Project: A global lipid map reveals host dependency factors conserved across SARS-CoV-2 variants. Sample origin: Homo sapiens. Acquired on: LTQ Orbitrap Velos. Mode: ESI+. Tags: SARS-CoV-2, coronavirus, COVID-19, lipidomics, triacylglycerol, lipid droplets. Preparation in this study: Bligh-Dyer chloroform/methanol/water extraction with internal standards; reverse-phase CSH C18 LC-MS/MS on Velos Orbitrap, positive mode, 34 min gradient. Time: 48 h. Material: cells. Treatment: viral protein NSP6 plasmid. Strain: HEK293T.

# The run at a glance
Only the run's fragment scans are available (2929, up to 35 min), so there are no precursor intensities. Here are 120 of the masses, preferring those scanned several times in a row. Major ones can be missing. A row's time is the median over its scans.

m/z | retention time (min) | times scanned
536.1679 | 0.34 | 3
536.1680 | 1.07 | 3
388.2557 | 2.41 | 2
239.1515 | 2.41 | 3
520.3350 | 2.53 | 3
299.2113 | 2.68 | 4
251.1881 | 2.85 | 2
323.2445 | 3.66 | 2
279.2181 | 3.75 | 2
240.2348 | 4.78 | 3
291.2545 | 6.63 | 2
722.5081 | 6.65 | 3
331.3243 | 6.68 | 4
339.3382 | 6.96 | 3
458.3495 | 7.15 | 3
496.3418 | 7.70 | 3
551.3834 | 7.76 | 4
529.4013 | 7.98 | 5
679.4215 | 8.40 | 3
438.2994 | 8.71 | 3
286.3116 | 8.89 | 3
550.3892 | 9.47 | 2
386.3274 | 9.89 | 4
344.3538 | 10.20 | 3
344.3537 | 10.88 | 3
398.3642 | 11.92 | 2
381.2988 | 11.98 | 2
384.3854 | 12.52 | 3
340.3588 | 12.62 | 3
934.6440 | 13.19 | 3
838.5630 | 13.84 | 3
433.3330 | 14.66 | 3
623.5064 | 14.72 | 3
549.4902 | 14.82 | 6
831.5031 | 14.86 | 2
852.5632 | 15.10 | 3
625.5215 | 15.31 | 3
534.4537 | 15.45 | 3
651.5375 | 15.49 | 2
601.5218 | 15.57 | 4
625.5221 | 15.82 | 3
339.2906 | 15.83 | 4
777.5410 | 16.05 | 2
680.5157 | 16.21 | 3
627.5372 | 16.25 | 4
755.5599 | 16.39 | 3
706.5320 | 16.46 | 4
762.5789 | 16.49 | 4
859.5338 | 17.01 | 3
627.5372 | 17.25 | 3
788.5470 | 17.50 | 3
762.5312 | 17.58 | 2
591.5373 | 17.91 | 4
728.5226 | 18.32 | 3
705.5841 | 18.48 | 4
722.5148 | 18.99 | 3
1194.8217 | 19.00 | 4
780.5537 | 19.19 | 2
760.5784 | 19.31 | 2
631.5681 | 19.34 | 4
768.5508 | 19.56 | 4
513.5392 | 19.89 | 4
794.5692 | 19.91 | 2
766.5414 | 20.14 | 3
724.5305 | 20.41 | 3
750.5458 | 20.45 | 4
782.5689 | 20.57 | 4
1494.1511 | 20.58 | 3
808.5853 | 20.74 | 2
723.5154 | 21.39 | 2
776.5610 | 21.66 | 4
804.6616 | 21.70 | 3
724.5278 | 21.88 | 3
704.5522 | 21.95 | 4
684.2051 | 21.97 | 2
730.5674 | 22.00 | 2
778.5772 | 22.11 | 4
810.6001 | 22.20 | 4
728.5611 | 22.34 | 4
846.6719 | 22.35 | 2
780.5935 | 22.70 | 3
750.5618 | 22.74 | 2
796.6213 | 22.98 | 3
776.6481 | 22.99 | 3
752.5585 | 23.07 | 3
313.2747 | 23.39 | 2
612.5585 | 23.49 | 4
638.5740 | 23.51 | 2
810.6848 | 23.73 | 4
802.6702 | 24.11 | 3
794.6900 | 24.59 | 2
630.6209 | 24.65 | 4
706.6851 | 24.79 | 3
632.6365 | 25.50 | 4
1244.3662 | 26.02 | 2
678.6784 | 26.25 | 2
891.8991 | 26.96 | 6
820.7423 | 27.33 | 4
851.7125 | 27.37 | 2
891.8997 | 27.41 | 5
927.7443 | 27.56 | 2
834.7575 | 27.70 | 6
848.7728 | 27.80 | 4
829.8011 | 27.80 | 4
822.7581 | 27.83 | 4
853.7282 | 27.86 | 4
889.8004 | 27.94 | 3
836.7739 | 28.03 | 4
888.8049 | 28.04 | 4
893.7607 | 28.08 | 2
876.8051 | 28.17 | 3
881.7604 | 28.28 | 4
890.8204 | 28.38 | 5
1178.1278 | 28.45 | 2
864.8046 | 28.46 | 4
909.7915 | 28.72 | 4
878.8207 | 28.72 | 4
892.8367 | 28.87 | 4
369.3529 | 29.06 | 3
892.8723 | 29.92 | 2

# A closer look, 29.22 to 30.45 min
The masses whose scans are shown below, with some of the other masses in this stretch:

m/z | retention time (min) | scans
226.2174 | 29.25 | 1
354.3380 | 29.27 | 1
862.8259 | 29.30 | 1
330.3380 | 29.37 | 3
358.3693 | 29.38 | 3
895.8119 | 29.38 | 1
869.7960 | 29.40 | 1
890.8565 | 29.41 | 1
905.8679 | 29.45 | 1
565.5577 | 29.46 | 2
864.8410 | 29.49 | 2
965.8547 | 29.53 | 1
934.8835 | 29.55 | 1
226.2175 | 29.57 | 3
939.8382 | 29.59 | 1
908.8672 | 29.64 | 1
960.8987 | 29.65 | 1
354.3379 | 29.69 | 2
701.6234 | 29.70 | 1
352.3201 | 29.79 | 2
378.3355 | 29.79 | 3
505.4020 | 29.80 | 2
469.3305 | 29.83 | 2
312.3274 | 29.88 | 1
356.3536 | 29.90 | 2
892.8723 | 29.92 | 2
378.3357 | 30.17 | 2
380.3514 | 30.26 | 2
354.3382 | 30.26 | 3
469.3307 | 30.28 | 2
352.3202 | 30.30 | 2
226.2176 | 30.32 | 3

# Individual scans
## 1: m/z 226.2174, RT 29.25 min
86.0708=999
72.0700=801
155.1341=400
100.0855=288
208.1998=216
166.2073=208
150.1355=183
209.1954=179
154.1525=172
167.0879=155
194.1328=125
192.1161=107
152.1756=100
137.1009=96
Ion formula probably C14H28NO+. This scan alone may not settle the call. Some main peaks are unassigned, so the spectrum may be mixed.

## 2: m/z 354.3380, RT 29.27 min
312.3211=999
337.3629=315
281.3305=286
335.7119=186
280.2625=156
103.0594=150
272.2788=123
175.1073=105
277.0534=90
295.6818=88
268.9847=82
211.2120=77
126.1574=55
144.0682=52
Ion formula probably C22H44NO2+. This scan alone may not settle the call. Some main peaks are unassigned, so the spectrum may be mixed.

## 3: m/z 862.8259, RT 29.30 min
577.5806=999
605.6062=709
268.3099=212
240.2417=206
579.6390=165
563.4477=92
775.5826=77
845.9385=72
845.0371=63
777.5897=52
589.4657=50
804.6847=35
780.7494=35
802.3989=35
Ion formula probably C55H108NO5+.

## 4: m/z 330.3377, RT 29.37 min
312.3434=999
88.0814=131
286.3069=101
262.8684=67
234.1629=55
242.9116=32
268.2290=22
Ion formula probably C20H44NO2+. Some main peaks are unassigned, so the spectrum may be mixed.

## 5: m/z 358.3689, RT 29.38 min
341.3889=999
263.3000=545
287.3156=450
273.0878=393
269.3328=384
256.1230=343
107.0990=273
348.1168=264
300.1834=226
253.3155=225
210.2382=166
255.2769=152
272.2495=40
Ion formula probably C22H48NO2+.

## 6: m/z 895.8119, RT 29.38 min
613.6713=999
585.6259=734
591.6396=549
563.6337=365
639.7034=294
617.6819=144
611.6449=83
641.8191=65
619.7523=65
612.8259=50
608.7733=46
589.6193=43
Ion formula probably C57H108NaO5+. This ion alone may not settle the call.

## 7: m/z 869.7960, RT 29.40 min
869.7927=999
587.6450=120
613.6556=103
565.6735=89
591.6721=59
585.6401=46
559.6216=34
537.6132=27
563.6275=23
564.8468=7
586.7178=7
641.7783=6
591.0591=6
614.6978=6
Ion formula probably C55H106NaO5+. This ion alone may not settle the call.

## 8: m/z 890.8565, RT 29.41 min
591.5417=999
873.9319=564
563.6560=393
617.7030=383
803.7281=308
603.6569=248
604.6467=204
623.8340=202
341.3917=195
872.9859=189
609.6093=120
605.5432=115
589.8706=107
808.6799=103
Ion formula probably C57H112NO5+. This scan alone may not settle the call.

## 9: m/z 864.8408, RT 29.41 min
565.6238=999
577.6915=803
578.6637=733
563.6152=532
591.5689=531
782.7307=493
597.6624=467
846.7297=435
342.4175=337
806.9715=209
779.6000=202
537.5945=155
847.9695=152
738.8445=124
Ion formula probably C55H110NO5+.

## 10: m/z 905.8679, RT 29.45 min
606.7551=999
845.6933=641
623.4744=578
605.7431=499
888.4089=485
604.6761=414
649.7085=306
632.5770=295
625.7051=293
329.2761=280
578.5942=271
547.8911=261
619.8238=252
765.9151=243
Ion formula probably C57H113N2O5+. This ion alone may not settle the call.

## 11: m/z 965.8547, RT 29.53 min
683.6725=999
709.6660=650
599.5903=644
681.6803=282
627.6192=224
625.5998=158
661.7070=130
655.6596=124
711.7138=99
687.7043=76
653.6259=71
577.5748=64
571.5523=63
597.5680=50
Ion formula probably C61H114NaO6+. This scan alone may not settle the call.

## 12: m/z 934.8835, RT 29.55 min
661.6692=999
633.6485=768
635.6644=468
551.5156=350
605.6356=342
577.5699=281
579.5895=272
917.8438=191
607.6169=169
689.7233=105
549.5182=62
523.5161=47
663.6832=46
Ion formula C59H116NO6+; adduct and structure open. This scan alone may not settle the call.

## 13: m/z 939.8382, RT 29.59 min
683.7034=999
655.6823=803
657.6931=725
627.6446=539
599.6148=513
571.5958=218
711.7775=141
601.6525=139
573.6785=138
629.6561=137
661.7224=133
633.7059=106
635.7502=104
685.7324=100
Ion formula probably C61H111O6+. This scan alone may not settle the call.

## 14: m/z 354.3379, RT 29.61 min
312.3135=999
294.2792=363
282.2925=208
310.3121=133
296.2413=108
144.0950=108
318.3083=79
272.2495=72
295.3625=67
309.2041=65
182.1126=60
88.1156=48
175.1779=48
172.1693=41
Ion formula probably C22H44NO2+. Some main peaks are unassigned, so the spectrum may be mixed.

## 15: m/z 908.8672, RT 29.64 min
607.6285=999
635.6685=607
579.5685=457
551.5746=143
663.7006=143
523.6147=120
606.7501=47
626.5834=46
Ion formula probably C57H114NO6+.

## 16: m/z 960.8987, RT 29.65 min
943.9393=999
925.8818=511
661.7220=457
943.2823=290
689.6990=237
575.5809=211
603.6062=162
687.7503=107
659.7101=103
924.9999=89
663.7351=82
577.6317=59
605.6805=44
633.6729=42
Ion formula C61H118NO6+; adduct and structure open.

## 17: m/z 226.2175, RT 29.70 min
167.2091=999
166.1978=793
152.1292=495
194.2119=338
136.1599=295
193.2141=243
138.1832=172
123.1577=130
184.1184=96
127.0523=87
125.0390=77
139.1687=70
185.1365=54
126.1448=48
Ion formula probably C14H28NO+. This scan alone may not settle the call. Some main peaks are unassigned, so the spectrum may be mixed.

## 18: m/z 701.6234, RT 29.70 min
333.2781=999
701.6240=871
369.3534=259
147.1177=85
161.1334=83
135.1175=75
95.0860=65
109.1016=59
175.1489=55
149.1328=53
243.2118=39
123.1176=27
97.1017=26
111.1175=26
Tentatively the lipid CE 20:1 (C47H82O2, [M+Na]+).
Peaks:
- 701.6240 C47H82NaO2+ precursor
- 369.3534 C27H45+
- 333.2781 C20H38NaO2+
- 175.1489 C13H19+
- 161.1334 C12H17+
- 149.1328 C11H17+
- 147.1177 C11H15+
- 135.1175 C10H15+
- 109.1016 C8H13+
- 95.0860 C7H11+

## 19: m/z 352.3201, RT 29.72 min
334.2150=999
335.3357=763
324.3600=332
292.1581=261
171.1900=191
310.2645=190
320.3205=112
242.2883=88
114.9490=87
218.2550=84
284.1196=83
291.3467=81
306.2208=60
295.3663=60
Ion formula probably C20H43NNaO2+. This ion alone may not settle the call. Some main peaks are unassigned, so the spectrum may be mixed.

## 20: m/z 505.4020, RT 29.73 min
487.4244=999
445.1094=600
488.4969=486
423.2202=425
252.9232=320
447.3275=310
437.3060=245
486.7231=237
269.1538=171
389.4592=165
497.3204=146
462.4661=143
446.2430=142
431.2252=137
Ion formula probably C30H53N2O4+. This scan alone may not settle the call. Some main peaks are unassigned, so the spectrum may be mixed.

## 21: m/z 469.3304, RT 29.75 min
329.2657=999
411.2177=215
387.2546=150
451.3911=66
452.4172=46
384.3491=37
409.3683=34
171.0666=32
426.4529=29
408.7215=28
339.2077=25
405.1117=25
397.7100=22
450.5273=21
Ion formula probably C28H46NaO4+. This scan alone may not settle the call.

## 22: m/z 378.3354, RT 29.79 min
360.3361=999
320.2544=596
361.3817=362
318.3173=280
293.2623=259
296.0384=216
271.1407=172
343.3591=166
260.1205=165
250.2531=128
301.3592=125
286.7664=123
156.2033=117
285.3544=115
Ion formula probably C22H45NNaO2+. This ion alone may not settle the call. Some main peaks are unassigned, so the spectrum may be mixed.

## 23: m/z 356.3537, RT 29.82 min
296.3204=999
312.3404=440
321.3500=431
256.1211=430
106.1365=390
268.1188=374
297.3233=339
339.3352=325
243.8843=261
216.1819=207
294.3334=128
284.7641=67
Ion formula probably C22H46NO2+.

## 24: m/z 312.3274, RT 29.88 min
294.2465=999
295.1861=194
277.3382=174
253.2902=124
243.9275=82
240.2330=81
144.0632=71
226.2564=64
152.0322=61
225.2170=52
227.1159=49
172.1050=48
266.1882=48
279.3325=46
Ion formula probably C20H42NO+. Some main peaks are unassigned, so the spectrum may be mixed.

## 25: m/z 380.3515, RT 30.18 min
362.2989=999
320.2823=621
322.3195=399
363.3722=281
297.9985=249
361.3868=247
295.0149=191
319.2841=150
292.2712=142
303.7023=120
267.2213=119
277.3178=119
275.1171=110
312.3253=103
Ion formula C22H47NNaO2+; adduct and structure open. This ion alone may not settle the call. Some main peaks are unassigned, so the spectrum may be mixed.

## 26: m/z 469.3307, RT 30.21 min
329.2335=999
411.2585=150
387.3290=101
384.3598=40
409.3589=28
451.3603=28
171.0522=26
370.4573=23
Ion formula probably C28H46NaO4+. This scan alone may not settle the call. Some main peaks are unassigned, so the spectrum may be mixed.

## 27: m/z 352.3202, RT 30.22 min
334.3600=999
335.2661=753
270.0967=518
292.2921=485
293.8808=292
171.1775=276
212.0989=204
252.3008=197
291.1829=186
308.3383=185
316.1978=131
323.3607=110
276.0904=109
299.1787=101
Ion formula C20H43NNaO2+; adduct and structure open. This ion alone may not settle the call. Some main peaks are unassigned, so the spectrum may be mixed.

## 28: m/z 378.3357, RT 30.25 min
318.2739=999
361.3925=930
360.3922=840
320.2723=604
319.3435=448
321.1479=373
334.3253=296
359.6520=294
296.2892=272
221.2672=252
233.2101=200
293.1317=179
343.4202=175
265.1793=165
Ion formula probably C22H45NNaO2+. This ion alone may not settle the call. Some main peaks are unassigned, so the spectrum may be mixed.

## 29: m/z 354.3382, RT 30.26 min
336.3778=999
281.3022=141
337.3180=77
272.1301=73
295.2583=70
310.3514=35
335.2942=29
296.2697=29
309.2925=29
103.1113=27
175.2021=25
Ion formula probably C22H44NO2+. Some main peaks are unassigned, so the spectrum may be mixed.

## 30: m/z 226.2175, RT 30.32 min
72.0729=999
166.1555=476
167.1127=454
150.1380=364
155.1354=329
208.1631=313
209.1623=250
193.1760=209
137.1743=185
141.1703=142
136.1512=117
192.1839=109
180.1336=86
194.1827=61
Ion formula probably C14H28NO+. This scan alone may not settle the call. Some main peaks are unassigned, so the spectrum may be mixed.

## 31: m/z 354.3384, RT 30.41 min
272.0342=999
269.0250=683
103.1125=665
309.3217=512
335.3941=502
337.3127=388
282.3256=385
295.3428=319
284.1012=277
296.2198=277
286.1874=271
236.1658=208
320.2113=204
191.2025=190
Ion formula probably C22H44NO2+. Some main peaks are unassigned, so the spectrum may be mixed.

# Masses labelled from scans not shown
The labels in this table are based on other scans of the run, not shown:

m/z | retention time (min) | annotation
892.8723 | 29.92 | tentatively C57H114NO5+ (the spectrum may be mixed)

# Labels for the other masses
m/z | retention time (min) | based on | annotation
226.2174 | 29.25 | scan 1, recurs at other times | tentatively C14H28NO+ (the spectrum may be mixed) (perhaps background, or a peak's tail)
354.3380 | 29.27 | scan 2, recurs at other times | tentatively C22H44NO2+ (the spectrum may be mixed) (perhaps background, or a peak's tail)
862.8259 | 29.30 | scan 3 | tentatively C55H108NO5+
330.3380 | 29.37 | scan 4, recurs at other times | tentatively C20H44NO2+ (the spectrum may be mixed) (perhaps background, or a peak's tail)
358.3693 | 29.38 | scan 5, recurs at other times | tentatively C22H48NO2+ (perhaps background, or a peak's tail)
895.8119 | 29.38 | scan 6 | tentatively C57H108NaO5+
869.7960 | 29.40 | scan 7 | tentatively C55H106NaO5+
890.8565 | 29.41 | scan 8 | tentatively C57H112NO5+
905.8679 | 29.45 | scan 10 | tentatively C57H113N2O5+
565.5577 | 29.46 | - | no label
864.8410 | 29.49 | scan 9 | tentatively C55H110NO5+
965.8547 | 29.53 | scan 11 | tentatively C61H114NaO6+
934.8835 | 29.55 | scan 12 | probably C59H116NO6+
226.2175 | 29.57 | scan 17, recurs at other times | tentatively C14H28NO+ (the spectrum may be mixed) (perhaps background, or a peak's tail)
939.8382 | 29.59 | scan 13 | tentatively C61H111O6+
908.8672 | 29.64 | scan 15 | tentatively C57H114NO6+
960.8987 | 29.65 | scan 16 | probably C61H118NO6+
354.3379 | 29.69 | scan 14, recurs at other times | tentatively C22H44NO2+ (the spectrum may be mixed) (perhaps background, or a peak's tail)
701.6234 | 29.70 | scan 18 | tentatively CE 20:1, C47H82O2 [M+Na]+
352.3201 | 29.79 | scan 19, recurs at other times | tentatively C20H43NNaO2+ (the spectrum may be mixed) (perhaps background, or a peak's tail)
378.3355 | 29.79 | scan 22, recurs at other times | tentatively C22H45NNaO2+ (the spectrum may be mixed) (perhaps background, or a peak's tail)
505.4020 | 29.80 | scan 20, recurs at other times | tentatively C30H53N2O4+ (the spectrum may be mixed) (perhaps background, or a peak's tail)
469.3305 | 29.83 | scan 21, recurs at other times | tentatively C28H46NaO4+ (perhaps background, or a peak's tail)
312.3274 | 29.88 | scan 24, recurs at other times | tentatively C20H42NO+ (the spectrum may be mixed) (perhaps background, or a peak's tail)
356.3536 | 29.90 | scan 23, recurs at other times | tentatively C22H46NO2+ (perhaps background, or a peak's tail)
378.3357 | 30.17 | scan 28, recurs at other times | tentatively C22H45NNaO2+ (the spectrum may be mixed) (perhaps background, or a peak's tail)
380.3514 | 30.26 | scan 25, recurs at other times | probably C22H47NNaO2+ (the spectrum may be mixed) (perhaps background, or a peak's tail)
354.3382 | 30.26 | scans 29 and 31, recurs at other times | tentatively C22H44NO2+ (the spectrum may be mixed) (perhaps background, or a peak's tail)
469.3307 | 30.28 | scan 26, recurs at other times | tentatively C28H46NaO4+ (the spectrum may be mixed) (perhaps background, or a peak's tail)
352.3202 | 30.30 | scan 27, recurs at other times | probably C20H43NNaO2+ (the spectrum may be mixed) (perhaps background, or a peak's tail)
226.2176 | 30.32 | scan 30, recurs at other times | tentatively C14H28NO+ (the spectrum may be mixed) (perhaps background, or a peak's tail)